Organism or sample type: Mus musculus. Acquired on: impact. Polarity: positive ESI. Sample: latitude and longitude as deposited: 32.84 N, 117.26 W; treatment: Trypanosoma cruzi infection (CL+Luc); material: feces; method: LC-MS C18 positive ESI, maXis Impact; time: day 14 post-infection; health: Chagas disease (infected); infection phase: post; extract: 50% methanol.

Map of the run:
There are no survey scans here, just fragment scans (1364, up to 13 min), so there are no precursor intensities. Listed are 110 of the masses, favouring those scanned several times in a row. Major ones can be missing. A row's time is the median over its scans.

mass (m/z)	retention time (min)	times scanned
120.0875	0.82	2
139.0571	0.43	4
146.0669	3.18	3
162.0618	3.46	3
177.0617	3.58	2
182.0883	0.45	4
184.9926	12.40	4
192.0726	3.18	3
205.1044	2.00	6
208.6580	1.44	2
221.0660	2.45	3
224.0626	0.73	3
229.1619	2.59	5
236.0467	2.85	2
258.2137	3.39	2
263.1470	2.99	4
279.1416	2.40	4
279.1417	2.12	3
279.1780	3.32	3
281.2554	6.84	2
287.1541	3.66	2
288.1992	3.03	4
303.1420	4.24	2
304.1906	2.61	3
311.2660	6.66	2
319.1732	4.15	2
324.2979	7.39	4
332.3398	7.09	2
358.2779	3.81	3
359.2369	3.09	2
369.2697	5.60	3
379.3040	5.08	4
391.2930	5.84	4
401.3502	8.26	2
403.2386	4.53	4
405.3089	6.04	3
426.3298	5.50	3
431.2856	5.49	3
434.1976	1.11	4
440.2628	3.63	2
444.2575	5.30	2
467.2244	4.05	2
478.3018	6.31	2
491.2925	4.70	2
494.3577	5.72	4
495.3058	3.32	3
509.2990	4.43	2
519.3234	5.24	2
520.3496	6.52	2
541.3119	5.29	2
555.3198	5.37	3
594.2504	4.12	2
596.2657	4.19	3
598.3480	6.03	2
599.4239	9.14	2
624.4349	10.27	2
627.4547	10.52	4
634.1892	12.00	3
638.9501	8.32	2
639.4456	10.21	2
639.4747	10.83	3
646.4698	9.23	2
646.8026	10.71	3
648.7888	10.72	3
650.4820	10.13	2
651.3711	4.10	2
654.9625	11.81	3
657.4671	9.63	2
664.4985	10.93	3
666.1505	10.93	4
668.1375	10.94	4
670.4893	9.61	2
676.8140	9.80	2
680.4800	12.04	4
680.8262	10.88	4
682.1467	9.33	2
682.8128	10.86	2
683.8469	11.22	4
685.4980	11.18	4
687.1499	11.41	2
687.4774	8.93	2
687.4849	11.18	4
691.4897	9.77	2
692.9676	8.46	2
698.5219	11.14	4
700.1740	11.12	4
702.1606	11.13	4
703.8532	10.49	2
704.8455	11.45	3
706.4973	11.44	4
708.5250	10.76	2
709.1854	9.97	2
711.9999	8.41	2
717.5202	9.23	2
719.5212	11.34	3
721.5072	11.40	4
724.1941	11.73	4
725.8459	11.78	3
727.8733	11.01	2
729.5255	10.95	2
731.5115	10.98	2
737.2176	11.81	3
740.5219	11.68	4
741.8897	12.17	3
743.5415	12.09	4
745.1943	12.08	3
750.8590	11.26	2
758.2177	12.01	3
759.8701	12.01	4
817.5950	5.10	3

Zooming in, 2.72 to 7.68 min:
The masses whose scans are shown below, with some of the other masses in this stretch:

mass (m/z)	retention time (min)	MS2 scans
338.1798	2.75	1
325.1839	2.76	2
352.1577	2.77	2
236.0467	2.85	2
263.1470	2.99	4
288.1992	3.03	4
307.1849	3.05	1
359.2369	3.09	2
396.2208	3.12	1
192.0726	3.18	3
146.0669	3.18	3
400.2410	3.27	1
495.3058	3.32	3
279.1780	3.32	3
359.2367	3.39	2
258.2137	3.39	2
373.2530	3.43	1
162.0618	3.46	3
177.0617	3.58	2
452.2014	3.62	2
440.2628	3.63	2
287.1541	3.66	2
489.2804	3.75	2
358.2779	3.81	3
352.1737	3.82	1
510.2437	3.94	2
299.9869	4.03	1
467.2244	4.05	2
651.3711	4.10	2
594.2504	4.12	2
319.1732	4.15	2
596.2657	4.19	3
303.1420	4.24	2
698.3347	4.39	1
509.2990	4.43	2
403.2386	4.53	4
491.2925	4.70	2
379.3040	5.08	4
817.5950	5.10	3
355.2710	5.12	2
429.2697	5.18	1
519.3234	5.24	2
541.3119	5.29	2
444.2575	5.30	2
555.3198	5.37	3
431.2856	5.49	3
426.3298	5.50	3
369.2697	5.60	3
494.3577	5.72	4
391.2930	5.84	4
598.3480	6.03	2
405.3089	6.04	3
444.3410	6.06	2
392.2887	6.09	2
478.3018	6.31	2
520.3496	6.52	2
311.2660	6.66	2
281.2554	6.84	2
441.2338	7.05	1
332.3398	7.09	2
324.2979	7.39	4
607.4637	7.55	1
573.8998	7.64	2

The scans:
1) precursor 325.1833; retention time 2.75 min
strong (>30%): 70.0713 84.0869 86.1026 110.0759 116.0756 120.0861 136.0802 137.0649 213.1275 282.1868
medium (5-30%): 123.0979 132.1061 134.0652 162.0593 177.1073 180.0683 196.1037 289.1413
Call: No formula scored well. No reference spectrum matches.

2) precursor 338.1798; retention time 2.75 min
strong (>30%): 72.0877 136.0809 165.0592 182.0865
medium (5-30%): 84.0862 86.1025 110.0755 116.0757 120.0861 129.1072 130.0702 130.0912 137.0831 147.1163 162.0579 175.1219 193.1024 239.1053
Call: Candidate ion formulas, none certain: C18H28NO3S+, score 0.24. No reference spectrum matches.

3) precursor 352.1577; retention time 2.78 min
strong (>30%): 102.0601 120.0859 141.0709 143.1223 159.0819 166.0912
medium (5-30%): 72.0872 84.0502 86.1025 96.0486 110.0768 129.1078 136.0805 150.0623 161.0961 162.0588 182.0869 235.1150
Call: Small ions: 141.0709 C11H9+. No formula scored well. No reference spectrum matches.

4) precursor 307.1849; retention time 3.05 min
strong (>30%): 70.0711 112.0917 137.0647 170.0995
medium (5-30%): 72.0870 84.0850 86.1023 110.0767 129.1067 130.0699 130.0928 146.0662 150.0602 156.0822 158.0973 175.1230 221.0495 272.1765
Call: Small ions: 158.0973 C11H12N+, 156.0822 C11H10N+. No formula scored well. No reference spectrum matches.

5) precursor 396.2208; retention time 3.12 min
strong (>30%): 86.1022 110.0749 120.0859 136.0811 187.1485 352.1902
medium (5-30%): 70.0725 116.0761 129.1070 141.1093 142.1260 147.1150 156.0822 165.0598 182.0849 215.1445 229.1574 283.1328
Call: Tentative composition C24H30NO4+. This scan alone may not settle the call. Some main peaks are unassigned, so the spectrum may be mixed.

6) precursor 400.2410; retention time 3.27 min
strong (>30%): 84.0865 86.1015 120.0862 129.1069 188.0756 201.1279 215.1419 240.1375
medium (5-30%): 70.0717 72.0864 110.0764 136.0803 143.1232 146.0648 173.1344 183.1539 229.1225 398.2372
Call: Small ions: 173.1344 C13H17+. No formula scored well. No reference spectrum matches.

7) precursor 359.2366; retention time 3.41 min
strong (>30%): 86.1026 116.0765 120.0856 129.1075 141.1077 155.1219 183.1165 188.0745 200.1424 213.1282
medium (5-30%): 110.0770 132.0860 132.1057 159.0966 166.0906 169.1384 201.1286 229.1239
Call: No formula scored well. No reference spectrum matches.

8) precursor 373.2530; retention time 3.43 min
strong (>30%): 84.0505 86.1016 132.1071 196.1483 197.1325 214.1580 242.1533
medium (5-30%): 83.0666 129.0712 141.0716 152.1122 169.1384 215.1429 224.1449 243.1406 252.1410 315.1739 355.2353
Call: Small ions: 141.0716 C11H9+, 129.0712 C10H9+. No formula scored well. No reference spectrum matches.

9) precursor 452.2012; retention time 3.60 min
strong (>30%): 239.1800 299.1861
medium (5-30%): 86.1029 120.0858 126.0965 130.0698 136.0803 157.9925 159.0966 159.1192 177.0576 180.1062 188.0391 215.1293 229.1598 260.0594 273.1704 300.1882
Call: Candidate ion formulas, none certain: C25H30N3O3S+, score 0.15. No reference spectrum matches.

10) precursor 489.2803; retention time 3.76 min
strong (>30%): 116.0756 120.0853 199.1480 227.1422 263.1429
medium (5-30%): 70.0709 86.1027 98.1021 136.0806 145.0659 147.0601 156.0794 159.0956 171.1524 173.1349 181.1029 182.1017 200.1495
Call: Candidate ion formulas, none certain: C27H41N2O4S+, score 0.09. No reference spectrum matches.

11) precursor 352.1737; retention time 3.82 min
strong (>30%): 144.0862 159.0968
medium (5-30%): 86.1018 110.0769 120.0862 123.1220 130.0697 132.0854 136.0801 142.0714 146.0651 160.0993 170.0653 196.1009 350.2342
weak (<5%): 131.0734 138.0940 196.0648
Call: Candidate ion formulas, none certain: C14H30N3O3S2+, score 0.21; C17H26N3O3S+, score 0.09. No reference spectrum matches.

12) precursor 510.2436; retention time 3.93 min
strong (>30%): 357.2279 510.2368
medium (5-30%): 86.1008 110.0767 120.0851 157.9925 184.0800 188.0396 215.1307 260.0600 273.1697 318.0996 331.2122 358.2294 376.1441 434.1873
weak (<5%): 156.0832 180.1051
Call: No formula scored well. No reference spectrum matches.

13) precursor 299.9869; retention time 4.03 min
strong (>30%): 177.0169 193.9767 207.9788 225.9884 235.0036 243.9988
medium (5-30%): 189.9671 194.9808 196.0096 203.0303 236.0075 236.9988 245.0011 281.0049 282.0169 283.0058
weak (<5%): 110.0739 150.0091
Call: Reads as metal adduct ion. Estimated probability 0.70.

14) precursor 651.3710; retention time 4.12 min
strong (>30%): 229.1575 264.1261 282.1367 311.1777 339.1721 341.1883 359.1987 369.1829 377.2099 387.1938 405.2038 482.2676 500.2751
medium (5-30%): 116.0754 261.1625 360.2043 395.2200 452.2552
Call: Ion C32H51N4O10+, likely [M+H]+ of C32H50N4O10; structure open. Estimated probability 0.83.
Peak assignments:
395.2200 C20H31N2O6+
387.1938 C21H27N2O5+
377.2099 C20H29N2O5+
369.1829 C21H25N2O4+
359.1987 C20H27N2O4+
341.1883 C20H25N2O3+
339.1721 C20H23N2O3+
311.1777 C19H23N2O2+
282.1367 C14H20NO5+
264.1261 C14H18NO4+
261.1625 C15H21N2O2+
229.1575 C11H21N2O3+

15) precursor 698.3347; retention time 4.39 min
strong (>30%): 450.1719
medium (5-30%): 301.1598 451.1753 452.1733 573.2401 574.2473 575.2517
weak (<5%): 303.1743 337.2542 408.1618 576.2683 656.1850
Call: Candidate ion formulas, none certain: C34H53NO12P+, score 0.25. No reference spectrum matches.

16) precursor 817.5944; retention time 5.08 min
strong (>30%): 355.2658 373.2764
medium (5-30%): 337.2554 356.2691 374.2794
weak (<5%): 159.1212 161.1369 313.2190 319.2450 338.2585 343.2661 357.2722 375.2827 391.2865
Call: Tentative composition C48H81O10+. This scan alone may not settle the call. Estimated probability 0.89.
Peak assignments:
373.2764 C24H37O3+
355.2658 C24H35O2+
337.2554 C24H33O+

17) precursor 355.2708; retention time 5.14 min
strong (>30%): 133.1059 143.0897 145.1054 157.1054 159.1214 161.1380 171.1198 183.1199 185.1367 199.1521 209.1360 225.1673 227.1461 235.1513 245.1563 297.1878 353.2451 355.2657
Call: Candidate ion formulas, none certain: C21H39O2S+, score 0.22. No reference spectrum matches.

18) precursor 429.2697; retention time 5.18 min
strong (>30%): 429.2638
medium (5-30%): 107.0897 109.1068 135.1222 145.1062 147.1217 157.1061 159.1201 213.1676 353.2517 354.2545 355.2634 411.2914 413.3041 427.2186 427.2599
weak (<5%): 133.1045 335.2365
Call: Tentative composition C26H37O5+. This scan alone may not settle the call.

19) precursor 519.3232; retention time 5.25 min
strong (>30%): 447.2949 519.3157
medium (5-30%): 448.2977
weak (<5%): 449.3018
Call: Candidate ion formulas, none certain: C32H43N2O4+, score 0.16. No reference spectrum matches.

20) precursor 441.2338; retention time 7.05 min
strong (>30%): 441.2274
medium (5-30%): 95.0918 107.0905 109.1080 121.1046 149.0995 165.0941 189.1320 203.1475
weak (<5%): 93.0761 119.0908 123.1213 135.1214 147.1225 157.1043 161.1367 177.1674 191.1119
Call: Candidate ion formulas, none certain: C23H37O6S+, score 0.08. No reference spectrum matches.

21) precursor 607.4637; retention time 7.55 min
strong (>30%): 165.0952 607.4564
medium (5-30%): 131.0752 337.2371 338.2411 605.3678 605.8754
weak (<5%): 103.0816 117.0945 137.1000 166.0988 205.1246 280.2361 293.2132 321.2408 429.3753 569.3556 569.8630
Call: Tentative composition C34H64NaO7+. This scan alone may not settle the call.

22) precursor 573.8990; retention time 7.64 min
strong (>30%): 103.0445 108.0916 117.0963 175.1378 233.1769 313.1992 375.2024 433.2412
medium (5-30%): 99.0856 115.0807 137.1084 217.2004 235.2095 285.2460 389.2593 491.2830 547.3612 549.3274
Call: Small ions: 137.1084 C8H13N2+. No formula scored well. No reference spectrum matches.

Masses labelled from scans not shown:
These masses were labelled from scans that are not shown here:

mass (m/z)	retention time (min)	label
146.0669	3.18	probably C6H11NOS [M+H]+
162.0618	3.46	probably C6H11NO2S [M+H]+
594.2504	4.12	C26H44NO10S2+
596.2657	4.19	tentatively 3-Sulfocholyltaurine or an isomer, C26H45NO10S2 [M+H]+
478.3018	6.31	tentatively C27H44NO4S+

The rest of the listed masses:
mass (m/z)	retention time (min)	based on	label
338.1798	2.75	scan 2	unassigned
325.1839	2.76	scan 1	unassigned
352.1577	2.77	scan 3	unassigned
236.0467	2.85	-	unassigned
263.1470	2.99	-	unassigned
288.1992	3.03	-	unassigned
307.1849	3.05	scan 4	unassigned
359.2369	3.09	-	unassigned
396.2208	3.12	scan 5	tentatively C24H30NO4+ (the spectrum may be mixed)
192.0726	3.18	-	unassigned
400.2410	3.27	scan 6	unassigned
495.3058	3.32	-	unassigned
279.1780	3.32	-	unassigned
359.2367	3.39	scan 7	unassigned
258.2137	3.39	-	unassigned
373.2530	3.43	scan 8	unassigned
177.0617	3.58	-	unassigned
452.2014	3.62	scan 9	unassigned
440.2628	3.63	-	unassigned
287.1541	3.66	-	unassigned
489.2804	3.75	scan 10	unassigned
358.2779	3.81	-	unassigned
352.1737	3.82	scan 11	unassigned
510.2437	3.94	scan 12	unassigned
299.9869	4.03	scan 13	probably a metal adduct ion
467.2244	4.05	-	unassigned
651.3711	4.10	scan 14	probably C32H50N4O10 [M+H]+
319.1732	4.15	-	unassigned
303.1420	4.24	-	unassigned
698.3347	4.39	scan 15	unassigned
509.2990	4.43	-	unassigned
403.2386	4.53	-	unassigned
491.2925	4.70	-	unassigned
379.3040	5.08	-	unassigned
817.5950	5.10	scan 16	tentatively C48H81O10+
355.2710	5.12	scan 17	unassigned
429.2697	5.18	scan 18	tentatively C26H37O5+
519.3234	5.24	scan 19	unassigned
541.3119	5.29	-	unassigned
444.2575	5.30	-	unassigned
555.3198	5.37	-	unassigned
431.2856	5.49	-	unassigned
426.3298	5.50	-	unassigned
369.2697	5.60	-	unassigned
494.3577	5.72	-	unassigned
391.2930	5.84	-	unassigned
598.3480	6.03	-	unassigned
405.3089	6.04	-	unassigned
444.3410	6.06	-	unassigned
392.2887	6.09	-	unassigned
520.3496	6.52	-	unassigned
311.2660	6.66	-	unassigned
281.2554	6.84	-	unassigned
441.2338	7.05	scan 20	unassigned
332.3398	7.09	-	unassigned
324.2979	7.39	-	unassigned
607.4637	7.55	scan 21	tentatively C34H64NaO7+
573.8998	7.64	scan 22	unassigned